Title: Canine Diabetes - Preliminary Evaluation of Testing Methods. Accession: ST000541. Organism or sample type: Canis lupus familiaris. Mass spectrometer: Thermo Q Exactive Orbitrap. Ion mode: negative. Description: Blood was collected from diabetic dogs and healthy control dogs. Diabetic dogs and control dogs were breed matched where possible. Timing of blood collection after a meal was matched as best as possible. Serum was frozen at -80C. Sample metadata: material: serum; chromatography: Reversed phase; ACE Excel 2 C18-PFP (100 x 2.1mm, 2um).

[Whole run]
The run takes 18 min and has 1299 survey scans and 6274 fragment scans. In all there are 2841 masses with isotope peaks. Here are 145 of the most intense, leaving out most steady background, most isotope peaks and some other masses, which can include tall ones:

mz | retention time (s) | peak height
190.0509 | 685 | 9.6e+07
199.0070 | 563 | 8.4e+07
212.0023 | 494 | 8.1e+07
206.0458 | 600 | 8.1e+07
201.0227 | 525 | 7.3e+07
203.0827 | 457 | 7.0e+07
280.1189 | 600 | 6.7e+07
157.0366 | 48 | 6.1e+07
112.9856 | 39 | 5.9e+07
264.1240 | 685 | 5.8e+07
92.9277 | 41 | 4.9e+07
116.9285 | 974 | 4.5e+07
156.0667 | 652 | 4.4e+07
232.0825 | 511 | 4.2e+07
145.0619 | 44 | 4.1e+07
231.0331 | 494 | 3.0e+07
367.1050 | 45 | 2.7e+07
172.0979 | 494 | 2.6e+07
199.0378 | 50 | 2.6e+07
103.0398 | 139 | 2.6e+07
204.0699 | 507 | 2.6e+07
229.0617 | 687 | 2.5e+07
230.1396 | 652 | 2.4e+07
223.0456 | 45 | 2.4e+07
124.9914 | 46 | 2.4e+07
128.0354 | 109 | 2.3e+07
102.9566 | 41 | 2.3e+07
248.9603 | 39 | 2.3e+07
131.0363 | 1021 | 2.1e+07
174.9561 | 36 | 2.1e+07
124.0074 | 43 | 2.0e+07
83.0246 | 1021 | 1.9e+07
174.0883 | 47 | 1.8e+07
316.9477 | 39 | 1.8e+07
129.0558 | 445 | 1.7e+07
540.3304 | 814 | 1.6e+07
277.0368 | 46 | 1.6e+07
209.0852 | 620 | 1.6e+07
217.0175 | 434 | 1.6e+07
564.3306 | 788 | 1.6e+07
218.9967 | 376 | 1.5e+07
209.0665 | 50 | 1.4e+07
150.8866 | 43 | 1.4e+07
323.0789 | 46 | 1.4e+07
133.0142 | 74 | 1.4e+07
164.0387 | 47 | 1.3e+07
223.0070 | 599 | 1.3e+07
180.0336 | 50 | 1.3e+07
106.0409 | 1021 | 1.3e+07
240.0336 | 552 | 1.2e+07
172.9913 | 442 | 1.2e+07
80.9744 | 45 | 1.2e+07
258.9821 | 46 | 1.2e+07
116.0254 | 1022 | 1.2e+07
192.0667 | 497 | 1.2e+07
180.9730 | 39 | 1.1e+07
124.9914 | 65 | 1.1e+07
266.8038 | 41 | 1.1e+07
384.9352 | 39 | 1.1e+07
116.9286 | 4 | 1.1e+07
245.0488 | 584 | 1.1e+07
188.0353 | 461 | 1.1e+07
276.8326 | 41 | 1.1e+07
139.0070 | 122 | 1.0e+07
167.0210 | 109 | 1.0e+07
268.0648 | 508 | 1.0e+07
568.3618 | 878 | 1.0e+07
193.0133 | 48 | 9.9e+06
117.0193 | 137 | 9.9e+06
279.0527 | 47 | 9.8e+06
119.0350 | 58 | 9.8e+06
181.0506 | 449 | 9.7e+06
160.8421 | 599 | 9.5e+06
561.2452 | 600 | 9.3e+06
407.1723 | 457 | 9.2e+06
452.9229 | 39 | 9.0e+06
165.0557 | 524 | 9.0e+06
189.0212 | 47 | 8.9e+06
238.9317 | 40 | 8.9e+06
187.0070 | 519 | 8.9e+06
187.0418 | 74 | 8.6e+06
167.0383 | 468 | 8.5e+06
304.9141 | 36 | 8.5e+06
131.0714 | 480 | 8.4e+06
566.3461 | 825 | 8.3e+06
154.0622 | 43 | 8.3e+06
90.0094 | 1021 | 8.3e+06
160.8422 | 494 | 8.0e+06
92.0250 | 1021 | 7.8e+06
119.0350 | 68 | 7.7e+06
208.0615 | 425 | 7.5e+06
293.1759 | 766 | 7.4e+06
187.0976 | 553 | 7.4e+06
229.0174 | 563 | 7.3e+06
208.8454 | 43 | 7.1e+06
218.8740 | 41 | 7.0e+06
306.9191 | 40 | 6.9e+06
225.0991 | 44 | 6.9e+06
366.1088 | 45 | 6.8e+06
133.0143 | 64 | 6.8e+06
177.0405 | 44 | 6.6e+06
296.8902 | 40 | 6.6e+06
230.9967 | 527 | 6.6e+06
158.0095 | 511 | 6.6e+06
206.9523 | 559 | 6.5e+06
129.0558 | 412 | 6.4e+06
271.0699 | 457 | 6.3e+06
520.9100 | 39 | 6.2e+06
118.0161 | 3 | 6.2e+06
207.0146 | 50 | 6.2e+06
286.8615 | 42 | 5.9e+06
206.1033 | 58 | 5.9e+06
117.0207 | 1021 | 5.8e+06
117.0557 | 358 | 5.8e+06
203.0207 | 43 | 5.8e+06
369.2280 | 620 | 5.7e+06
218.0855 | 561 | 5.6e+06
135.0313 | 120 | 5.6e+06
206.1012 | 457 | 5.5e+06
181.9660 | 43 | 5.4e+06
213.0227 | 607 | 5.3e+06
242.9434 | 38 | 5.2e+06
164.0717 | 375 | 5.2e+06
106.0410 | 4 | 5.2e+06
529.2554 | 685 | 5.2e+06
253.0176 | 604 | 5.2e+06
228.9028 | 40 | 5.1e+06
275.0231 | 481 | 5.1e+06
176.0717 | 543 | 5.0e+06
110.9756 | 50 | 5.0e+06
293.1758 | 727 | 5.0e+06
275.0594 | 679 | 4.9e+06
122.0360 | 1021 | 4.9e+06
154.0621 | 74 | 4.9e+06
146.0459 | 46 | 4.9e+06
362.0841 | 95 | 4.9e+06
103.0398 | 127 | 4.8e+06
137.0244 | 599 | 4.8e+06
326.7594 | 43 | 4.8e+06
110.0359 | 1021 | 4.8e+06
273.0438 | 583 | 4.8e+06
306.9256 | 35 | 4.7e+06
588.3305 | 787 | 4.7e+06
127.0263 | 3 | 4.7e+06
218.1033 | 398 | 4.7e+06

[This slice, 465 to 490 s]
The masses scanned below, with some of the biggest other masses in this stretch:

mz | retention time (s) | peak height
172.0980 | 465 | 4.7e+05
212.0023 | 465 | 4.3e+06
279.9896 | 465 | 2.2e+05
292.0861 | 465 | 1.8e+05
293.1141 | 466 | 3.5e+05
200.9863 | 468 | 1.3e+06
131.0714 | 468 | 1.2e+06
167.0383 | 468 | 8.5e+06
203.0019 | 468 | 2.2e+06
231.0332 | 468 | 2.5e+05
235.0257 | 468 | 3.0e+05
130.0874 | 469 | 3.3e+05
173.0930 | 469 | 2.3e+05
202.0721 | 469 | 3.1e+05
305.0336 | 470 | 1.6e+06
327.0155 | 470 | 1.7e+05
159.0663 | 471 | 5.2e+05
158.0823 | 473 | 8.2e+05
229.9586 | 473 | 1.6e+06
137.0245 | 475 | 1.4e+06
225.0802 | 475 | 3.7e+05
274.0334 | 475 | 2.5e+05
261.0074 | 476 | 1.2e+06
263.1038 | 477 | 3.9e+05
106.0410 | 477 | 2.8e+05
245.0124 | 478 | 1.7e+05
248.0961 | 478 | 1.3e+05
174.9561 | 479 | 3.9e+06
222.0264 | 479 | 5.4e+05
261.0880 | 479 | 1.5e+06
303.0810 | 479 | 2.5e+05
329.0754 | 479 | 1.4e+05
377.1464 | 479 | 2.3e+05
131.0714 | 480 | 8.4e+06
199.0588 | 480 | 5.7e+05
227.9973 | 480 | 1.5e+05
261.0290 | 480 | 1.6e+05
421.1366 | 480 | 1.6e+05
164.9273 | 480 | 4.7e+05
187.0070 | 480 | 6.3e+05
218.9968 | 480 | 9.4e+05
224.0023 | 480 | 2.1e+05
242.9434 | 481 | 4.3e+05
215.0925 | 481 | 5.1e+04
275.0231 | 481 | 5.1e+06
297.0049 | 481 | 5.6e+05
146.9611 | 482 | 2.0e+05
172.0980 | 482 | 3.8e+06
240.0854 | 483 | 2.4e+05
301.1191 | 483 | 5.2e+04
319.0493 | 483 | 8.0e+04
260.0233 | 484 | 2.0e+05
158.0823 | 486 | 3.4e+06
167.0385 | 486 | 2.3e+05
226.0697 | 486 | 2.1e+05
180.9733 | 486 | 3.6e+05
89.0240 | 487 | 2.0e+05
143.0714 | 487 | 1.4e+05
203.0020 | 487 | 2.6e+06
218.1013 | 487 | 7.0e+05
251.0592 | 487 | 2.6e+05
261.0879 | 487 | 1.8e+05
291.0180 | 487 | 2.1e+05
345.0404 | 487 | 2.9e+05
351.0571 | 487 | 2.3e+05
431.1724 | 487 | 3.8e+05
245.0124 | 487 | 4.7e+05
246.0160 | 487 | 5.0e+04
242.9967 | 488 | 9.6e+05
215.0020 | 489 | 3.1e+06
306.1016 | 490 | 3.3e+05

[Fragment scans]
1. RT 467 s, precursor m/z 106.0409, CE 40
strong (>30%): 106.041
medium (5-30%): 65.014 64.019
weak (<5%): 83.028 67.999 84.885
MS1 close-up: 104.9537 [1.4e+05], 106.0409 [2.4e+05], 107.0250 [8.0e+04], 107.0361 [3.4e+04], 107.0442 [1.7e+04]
C5H4N3-; most likely C5H5N3 as [M-H]-. No structure assigned. A better scan would help confirm this. Estimated probability 0.92.
Annotated peaks: 106.041 C5H4N3- precursor; 65.014 C3HN2- (C2H3N lost); 64.019 C4H2N- (CH2N2 lost)

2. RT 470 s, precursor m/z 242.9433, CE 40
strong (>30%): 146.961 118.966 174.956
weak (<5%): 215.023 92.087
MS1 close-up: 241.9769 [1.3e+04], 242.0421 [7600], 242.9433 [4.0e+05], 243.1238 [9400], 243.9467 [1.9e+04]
Reads as inorganic or metal-containing ion. A better scan would help confirm this. Estimated probability 0.78.

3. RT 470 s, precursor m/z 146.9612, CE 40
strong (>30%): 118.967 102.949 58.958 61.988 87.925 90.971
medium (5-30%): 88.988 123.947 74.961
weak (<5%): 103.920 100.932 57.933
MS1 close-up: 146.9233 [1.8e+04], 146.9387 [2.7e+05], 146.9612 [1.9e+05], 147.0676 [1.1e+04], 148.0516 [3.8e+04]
Reads as inorganic or metal-containing ion. Estimated probability 0.80. The spectrum may be mixed.

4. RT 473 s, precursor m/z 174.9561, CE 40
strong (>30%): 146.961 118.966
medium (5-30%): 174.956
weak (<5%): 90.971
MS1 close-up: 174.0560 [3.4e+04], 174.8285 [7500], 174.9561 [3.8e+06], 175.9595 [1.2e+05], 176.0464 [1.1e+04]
Reads as calcium adduct ion (CaC3H3O6-). Estimated probability 0.89.

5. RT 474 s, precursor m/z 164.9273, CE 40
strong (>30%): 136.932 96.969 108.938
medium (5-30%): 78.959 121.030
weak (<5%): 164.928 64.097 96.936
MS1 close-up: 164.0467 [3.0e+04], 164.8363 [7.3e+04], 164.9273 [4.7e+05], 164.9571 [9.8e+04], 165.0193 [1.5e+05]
Reads as inorganic or metal-containing ion. Estimated probability 0.80.

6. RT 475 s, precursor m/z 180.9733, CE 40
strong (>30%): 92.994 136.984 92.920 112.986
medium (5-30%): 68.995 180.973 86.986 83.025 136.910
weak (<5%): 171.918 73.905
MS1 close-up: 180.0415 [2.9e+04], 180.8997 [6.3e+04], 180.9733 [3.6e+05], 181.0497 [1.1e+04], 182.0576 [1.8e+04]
Reads as inorganic or metal-containing ion. Estimated probability 0.80.

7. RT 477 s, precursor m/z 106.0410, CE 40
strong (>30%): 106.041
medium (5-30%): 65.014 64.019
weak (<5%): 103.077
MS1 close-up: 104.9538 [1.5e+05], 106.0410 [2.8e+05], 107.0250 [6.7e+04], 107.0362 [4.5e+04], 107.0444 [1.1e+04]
C5H4N3-; most likely C5H5N3 as [M-H]-. No structure assigned. Estimated probability 0.91.
Annotated peaks: 106.041 C5H4N3- precursor; 65.014 C3HN2- (C2H3N lost); 64.019 C4H2N- (CH2N2 lost)
Chance of each structure for C5H5N3 [M-H]-: 14% 5H-imidazo[1,2-b]pyrazole, c1cn2[nH]ccc2n1; 86% not listed

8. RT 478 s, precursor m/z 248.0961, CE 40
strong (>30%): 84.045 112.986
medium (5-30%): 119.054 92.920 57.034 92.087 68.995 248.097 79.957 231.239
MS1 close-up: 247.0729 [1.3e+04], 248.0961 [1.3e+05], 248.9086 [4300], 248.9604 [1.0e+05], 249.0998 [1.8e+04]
C10H18NO4S-; most likely C10H19NO4S as [M-H]-. No structure assigned. Estimated probability 0.96.
Annotated peaks: 248.097 C10H18NO4S- precursor; 119.054 C5H11OS-; 84.045 C4H6NO-; 57.034 C3H5O-

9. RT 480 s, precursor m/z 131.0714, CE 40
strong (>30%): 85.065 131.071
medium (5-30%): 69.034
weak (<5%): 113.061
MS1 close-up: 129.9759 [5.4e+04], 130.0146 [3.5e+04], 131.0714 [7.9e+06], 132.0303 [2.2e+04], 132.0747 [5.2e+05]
Composition C6H11O3-; not identified further. Estimated probability 1.00.
Annotated peaks: 131.071 C6H11O3- precursor; 85.065 C5H9O- (CH2O2 lost); 69.034 C4H5O- (C2H6O2 lost)

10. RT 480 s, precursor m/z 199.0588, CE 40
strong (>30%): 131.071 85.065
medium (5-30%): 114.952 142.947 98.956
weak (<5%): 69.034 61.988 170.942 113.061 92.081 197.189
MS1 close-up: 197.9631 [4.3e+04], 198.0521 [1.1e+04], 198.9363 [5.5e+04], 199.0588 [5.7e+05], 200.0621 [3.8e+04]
Composition C7H12NaO5-; not identified further. Another ion of the same compound would help confirm this. Estimated probability 0.98.
Annotated peaks: 131.071 C6H11O3- (CHNaO2 lost); 85.065 C5H9O-

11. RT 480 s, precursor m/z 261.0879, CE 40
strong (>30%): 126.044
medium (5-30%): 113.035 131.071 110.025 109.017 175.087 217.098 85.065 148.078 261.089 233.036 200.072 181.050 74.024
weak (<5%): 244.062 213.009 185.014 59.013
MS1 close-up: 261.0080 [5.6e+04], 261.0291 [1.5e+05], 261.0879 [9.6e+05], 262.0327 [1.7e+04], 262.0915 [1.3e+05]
C13H13N2O4-; most likely C13H14N2O4 as [M-H]-. No structure assigned. Estimated probability 0.82.
Annotated peaks: 261.089 C13H13N2O4- precursor; 244.062 C13H10NO4- (NH3 lost); 217.098 C12H13N2O2- (CO2 lost); 200.072 C12H10NO2- (CH3NO2 lost); 181.050 C9H9O4- (C4H4N2 lost); 175.087 C10H11N2O- (C3H2O3 lost); 148.078 C9H10NO-; 126.044 C5H6N2O2-•; 113.035 C4H5N2O2-; 110.025 C5H4NO2-; 109.017 C5H3NO2-•; 85.065 C5H9O-; 74.024 C2H4NO2-
Chance of each structure for C13H14N2O4 [M-H]-: 26% O=C(O)CC1NC(=O)C(Cc2ccccc2)NC1=O; 25% 2-(3-amino-2,5-dioxopyrrolidin-1-yl)-3-phenylpropanoic acid, NC1CC(=O)N(C(Cc2ccccc2)C(=O)O)C1=O; 3% 2-(3-benzyl-2,5-dioxopiperazin-1-yl)acetic acid, O=C(O)CN1CC(=O)NC(Cc2ccccc2)C1=O; 46% not listed

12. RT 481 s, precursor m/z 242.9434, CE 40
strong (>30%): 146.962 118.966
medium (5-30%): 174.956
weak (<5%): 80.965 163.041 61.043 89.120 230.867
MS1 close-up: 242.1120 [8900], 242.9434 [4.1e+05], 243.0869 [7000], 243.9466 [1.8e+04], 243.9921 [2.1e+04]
Reads as inorganic or metal-containing ion. Estimated probability 0.80.

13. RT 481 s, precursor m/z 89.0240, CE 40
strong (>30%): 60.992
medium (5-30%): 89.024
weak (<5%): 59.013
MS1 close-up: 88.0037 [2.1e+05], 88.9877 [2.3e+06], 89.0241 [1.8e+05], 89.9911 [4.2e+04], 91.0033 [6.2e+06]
[M-H]- of C3H6O3; a weak lead is Dihydroxyacetone, O=C(CO)CO or something close to it. A better scan would help confirm this. Estimated probability 0.67. The spectrum may be mixed.
Annotated peaks: 89.024 C3H5O3- precursor; 60.992 CHO3- (C2H4 lost)
Chance of each structure for C3H6O3 [M-H]-: 48% Dihydroxyacetone, O=C(CO)CO; 13% Lactic acid, CC(O)C(=O)O; 6% 3-hydroxypropionic acid, O=C(O)CCO; 33% not listed

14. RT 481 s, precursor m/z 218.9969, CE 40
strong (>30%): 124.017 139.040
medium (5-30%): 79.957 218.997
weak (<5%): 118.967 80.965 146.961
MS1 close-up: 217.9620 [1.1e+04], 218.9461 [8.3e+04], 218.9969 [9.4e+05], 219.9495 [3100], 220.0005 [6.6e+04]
C7H7O6S-; most likely C7H8O6S as [M-H]-. No structure assigned. Estimated probability 1.00. Class: Organic sulfuric acids and derivatives.
Annotated peaks: 218.997 C7H7O6S- precursor; 139.040 C7H7O3- (SO3 lost); 124.017 C6H4O3-•
Chance of each structure for C7H8O6S [M-H]-: 15% (4-hydroxy-2-methoxyphenyl) hydrogen sulfate, COc1cc(O)ccc1OS(=O)(=O)O; 7% COc1cc(OS(=O)(=O)O)ccc1O (in silico); 6% 2-methylpyrogallol sulfate, COc1c(O)cccc1OS(=O)(=O)O; 72% not listed

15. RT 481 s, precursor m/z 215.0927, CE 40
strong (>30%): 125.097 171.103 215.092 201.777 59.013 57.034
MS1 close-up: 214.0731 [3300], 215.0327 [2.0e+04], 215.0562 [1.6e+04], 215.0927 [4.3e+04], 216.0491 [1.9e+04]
Composition C10H15O5-; not identified further. Estimated probability 0.91.
Annotated peaks: 215.092 C10H15O5- precursor; 171.103 C9H15O3- (CO2 lost); 125.097 C8H13O- (C2H2O4 lost); 59.013 C2H3O2-; 57.034 C3H5O-
Chance of each structure for C10H16O5 [M-H]-: 14% 4-(carboxymethyl)-2,6-dimethyloxane-4-carboxylic acid, CC1CC(CC(=O)O)(C(=O)O)CC(C)O1; 7% 6-hydroxy-3,5,6-trimethylhept-2-enedioic acid, CC(=CC(=O)O)CC(C)C(C)(O)C(=O)O; 5% 5-hydroxy-3,5-dimethylcyclohexane-1,2-dicarboxylic acid, CC1CC(C)(O)CC(C(=O)O)C1C(=O)O; 74% not listed

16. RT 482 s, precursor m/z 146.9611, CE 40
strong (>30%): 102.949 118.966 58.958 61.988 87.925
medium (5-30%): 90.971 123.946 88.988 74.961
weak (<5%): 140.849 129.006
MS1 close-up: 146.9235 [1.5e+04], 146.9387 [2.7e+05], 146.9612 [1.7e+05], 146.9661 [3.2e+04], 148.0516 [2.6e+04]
Reads as inorganic or metal-containing ion. Estimated probability 0.80. The spectrum may be mixed.

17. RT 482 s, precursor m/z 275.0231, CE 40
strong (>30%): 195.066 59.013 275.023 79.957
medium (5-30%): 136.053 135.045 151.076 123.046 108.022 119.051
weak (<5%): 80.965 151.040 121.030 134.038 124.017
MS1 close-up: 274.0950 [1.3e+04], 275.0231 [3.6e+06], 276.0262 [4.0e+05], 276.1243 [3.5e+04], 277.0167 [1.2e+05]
Putatively Dihydro-ferulic acid sulfate (C10H12O7S, [M-H]-): COc1cc(CCC(=O)O)ccc1OS(=O)(=O)O.
Annotated peaks: 275.023 C10H11O7S- precursor; 195.066 C10H11O4- from *Oc1ccc(CCC(=O)O)cc1OC; 151.076 C9H11O2-; 151.040 C8H7O3-; 136.053 C8H8O2-•; 135.045 C8H7O2-; 123.046 C7H7O2-; 121.030 C7H5O2-; 119.051 C8H7O-; 80.965 HO3S-; 59.013 C2H3O2- acetate or sugar cross-ring ion

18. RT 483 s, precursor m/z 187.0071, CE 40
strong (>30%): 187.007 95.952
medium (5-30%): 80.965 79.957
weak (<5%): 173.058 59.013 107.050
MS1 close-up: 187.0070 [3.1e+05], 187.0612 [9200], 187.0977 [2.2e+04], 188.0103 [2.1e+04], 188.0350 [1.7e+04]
C7H7O4S-; most likely C7H8O4S as [M-H]-. No structure assigned. Estimated probability 0.95.
Annotated peaks: 187.007 C7H7O4S- precursor; 80.965 HO3S-
Chance of each structure for C7H8O4S [M-H]-: 20% Benzyl alcohol sulphate, O=S(=O)(O)OCc1ccccc1; 80% not listed

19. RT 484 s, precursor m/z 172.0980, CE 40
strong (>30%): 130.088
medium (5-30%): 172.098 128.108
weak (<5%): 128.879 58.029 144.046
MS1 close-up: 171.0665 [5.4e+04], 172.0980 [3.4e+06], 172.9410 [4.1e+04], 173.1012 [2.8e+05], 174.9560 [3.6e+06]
C8H14NO3-; most likely C8H15NO3 as [M-H]-. No structure assigned. Estimated probability 1.00.
Annotated peaks: 172.098 C8H14NO3- precursor; 130.088 C6H12NO2- (C2H2O lost); 128.108 C7H14NO- (CO2 lost)
Chance of each structure for C8H15NO3 [M-H]-: 31% N-acetyl-l-leucine, CC(=O)NC(CC(C)C)C(=O)O; 7% N-Acetyl-allo-isoleucine, CCC(C)C(NC(C)=O)C(=O)O; 4% N-acetyl-d-norleucine, CCCCC(NC(C)=O)C(=O)O; 58% not listed

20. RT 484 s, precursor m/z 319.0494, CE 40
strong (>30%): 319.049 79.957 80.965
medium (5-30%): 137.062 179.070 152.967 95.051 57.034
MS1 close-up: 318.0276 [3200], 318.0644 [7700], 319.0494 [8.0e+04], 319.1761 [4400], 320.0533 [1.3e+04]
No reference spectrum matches. Formula candidates: C12H15O8S-, score 0.71. If right, neutral C12H16O8S, [M-H]-. Assuming C12H15O8S-: fragments: 137.062 C8H9O2-, 95.051 C6H7O-, 80.965 HO3S-, 57.034 C3H5O-.

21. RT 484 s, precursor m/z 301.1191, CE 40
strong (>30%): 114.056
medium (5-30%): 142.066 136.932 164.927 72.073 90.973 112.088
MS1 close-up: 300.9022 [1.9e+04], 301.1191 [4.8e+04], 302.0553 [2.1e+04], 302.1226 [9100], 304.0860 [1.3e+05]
Tentative composition C16H17N2O4-. Estimated probability 0.74.
Annotated peaks: 142.066 C10H8N-; 114.056 C5H8NO2-

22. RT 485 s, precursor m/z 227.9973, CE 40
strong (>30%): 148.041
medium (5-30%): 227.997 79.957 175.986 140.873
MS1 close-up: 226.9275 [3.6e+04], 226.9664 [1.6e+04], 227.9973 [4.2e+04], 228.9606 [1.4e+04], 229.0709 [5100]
C8H6NO5S-; most likely C8H7NO5S as [M-H]-. No structure assigned. Estimated probability 0.89.
Annotated peaks: 227.997 C8H6NO5S- precursor; 148.041 C8H6NO2- (SO3 lost)
Chance of each structure for C8H7NO5S [M-H]-: 10% (5-hydroxy-1H-indol-6-yl) hydrogen sulfate, O=S(=O)(O)Oc1cc2[nH]ccc2cc1O; 7% Cc1nc2cc(S(=O)(=O)O)c(O)cc2o1 (in silico); 83% not listed

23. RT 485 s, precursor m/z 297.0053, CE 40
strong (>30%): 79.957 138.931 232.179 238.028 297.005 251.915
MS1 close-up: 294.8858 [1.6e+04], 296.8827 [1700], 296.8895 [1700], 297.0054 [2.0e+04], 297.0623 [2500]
Appears at about the same time as scan 17, and the two masses fit one molecule, C10H12O7S, as [M-H]- there and [M+Na-2H]- here. So this ion is probably C10H10NaO7S-.

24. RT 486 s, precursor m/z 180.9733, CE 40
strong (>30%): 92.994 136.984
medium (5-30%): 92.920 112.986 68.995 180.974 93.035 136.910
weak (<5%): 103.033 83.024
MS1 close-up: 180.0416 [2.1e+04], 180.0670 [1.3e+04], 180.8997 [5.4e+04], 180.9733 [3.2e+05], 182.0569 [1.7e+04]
Reads as inorganic or metal-containing ion. Estimated probability 0.80.

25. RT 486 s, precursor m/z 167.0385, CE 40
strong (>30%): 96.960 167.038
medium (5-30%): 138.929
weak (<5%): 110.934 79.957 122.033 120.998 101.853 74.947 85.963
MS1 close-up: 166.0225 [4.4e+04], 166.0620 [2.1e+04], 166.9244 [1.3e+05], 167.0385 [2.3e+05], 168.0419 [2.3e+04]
C5H11O4S-; most likely C5H12O4S as [M-H]-. No structure assigned. Estimated probability 0.99.
Annotated peaks: 167.038 C5H11O4S- precursor; 96.960 HO4S- (C5H10 lost)
Chance of each structure for C5H12O4S [M-H]-: 13% 1-pentanol sulfate, CCCCCOS(=O)(=O)O; 87% not listed

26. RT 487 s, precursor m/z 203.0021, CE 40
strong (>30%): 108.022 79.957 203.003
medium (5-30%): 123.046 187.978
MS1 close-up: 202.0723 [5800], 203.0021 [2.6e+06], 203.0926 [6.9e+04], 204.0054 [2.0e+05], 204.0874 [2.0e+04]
C7H7O5S-; most likely C7H8O5S as [M-H]-. No structure assigned. Estimated probability 0.97.
Annotated peaks: 203.003 C7H7O5S- precursor; 187.978 C6H4O5S-•; 123.046 C7H7O2- (SO3 lost); 108.022 C6H4O2-•
Chance of each structure for C7H8O5S [M-H]-: 12% 2-Methoxyphenol sulfate, COc1ccccc1OS(=O)(=O)O; 3% 3-Methoxyphenol sulfate, COc1cccc(OS(=O)(=O)O)c1; 85% not listed

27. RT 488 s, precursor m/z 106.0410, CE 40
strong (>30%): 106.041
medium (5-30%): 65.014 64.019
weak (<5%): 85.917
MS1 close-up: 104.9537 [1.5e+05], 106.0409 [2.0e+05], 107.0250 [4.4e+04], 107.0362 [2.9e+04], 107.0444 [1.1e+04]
C5H4N3-; most likely C5H5N3 as [M-H]-. No structure assigned. Estimated probability 0.93.
Annotated peaks: 106.041 C5H4N3- precursor; 65.014 C3HN2- (C2H3N lost); 64.019 C4H2N- (CH2N2 lost)
Chance of each structure for C5H5N3 [M-H]-: 13% 5H-imidazo[1,2-b]pyrazole, c1cn2[nH]ccc2n1; 3% 5-methyl-1H-pyrazole-3-carbonitrile, Cc1cc(C#N)n[nH]1; 84% not listed

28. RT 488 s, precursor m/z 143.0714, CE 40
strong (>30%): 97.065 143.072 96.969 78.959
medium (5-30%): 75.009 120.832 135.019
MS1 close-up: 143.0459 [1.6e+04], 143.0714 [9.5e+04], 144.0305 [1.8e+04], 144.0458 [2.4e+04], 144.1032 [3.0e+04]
Composition C7H11O3-; not identified further.

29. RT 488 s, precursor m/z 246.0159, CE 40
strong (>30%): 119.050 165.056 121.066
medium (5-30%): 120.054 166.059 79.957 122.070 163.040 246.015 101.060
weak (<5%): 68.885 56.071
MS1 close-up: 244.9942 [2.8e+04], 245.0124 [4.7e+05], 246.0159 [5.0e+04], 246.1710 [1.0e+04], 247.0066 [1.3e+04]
Likely 3-(3-Hydroxyphenyl)propionic acid sulfate, O=C(O)CCc1cccc(OS(=O)(=O)O)c1 (C9H10O6S, [M-H]-). Estimated probability 0.78. Class: Phenylpropanoic acids. What was isolated is the M+1 isotope of that ion.

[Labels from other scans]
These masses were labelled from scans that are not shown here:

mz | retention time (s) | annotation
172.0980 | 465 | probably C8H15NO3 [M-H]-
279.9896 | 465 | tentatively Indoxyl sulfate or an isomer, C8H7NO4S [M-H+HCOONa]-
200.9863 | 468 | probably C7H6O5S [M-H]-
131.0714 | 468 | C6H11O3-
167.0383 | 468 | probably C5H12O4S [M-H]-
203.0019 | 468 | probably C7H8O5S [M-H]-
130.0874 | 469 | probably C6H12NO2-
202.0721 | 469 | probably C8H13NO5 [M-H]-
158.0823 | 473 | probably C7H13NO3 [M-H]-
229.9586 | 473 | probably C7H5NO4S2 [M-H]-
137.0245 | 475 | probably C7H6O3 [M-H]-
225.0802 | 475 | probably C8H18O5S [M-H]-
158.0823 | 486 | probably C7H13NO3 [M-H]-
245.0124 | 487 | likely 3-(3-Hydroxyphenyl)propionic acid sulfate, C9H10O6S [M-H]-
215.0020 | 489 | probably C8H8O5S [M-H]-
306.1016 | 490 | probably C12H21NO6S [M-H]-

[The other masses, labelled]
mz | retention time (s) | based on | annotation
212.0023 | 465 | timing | probably [M-H]- of the molecule that gives 279.9896 (tentatively Indoxyl sulfate or an isomer)
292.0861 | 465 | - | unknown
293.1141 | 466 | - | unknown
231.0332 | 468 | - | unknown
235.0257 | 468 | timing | probably [M-H+HCOONa]- of the molecule that gives 167.0383 (C5H12O4S)
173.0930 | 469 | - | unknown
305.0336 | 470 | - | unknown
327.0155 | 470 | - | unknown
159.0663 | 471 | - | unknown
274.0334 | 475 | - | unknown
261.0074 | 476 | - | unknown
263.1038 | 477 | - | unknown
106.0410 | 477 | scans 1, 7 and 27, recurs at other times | probably C5H5N3 [M-H]- (perhaps background, or a peak's tail)
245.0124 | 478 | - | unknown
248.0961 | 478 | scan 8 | probably C10H19NO4S [M-H]-
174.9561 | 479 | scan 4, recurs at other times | probably a calcium adduct ion (perhaps background, or a peak's tail)
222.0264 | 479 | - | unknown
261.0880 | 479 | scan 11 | probably C13H14N2O4 [M-H]-
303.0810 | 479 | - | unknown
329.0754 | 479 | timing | probably [M-H+HCOONa]- of the molecule that gives 261.0880 (C13H14N2O4)
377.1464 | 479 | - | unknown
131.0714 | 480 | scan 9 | C6H11O3-
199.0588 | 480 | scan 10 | probably C7H12NaO5-
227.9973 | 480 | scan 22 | probably C8H7NO5S [M-H]-
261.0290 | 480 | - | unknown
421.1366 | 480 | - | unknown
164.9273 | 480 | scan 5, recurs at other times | probably an inorganic or metal-containing ion (perhaps background, or a peak's tail)
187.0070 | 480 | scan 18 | probably C7H8O4S [M-H]-
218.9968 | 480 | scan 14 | probably C7H8O6S [M-H]-
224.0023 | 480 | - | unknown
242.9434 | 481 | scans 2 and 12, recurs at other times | probably an inorganic or metal-containing ion (perhaps background, or a peak's tail)
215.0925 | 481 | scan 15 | C10H15O5-
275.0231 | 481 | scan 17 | putatively Dihydro-ferulic acid sulfate, C10H12O7S [M-H]-
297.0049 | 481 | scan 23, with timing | probably [M+Na-2H]- of the molecule that gives 275.0231 (putatively Dihydro-ferulic acid sulfate)
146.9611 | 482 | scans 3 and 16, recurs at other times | probably an inorganic or metal-containing ion (perhaps background, or a peak's tail)
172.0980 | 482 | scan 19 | probably C8H15NO3 [M-H]-
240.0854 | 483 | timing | probably [M-H+HCOONa]- of the molecule that gives 172.0980 (C8H15NO3)
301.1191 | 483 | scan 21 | tentatively C16H17N2O4-
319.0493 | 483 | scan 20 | unknown
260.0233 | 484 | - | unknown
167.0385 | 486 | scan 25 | probably C5H12O4S [M-H]-
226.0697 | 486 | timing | probably [M-H+HCOONa]- of the molecule that gives 158.0823 (C7H13NO3)
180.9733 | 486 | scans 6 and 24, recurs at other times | probably an inorganic or metal-containing ion (perhaps background, or a peak's tail)
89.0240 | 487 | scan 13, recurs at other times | tentatively Dihydroxyacetone or an isomer, C3H6O3 [M-H]- (the spectrum may be mixed) (perhaps background, or a peak's tail)
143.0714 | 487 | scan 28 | probably C7H11O3-
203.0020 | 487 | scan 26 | probably C7H8O5S [M-H]-
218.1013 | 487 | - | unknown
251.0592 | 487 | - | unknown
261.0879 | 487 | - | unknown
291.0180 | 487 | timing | probably [M+HCOO]- of the molecule that gives 245.0124 (likely 3-(3-Hydroxyphenyl)propionic acid sulfate)
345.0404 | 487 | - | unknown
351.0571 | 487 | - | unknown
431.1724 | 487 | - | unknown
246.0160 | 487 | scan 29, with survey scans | probably an isotope peak of 245.0124
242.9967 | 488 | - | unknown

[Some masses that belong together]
- At 465 s, 2 masses probably come from one molecule, tentatively Indoxyl sulfate or an isomer (C8H7NO4S): 279.9896 [M-H+HCOONa]- and 212.0023 [M-H]-.
- At 468 s, 2 masses probably come from one molecule, C5H12O4S: 167.0383 [M-H]- and 235.0257 [M-H+HCOONa]-.
- At 479 s, 2 masses probably come from one molecule, C13H14N2O4: 261.0880 [M-H]- and 329.0754 [M-H+HCOONa]-.
- At 481 s, 2 masses probably come from one molecule, putatively Dihydro-ferulic acid sulfate (C10H12O7S): 275.0231 [M-H]- and 297.0049 [M+Na-2H]-.
- At 482 s, 2 masses probably come from one molecule, C8H15NO3: 172.0980 [M-H]- and 240.0854 [M-H+HCOONa]-.
- At 486 s, 2 masses probably come from one molecule, C7H13NO3: 158.0823 [M-H]- and 226.0697 [M-H+HCOONa]-.
- At 487 s, 2 masses probably come from one molecule, likely 3-(3-Hydroxyphenyl)propionic acid sulfate (C9H10O6S): 245.0124 [M-H]- and 291.0180 [M+HCOO]-.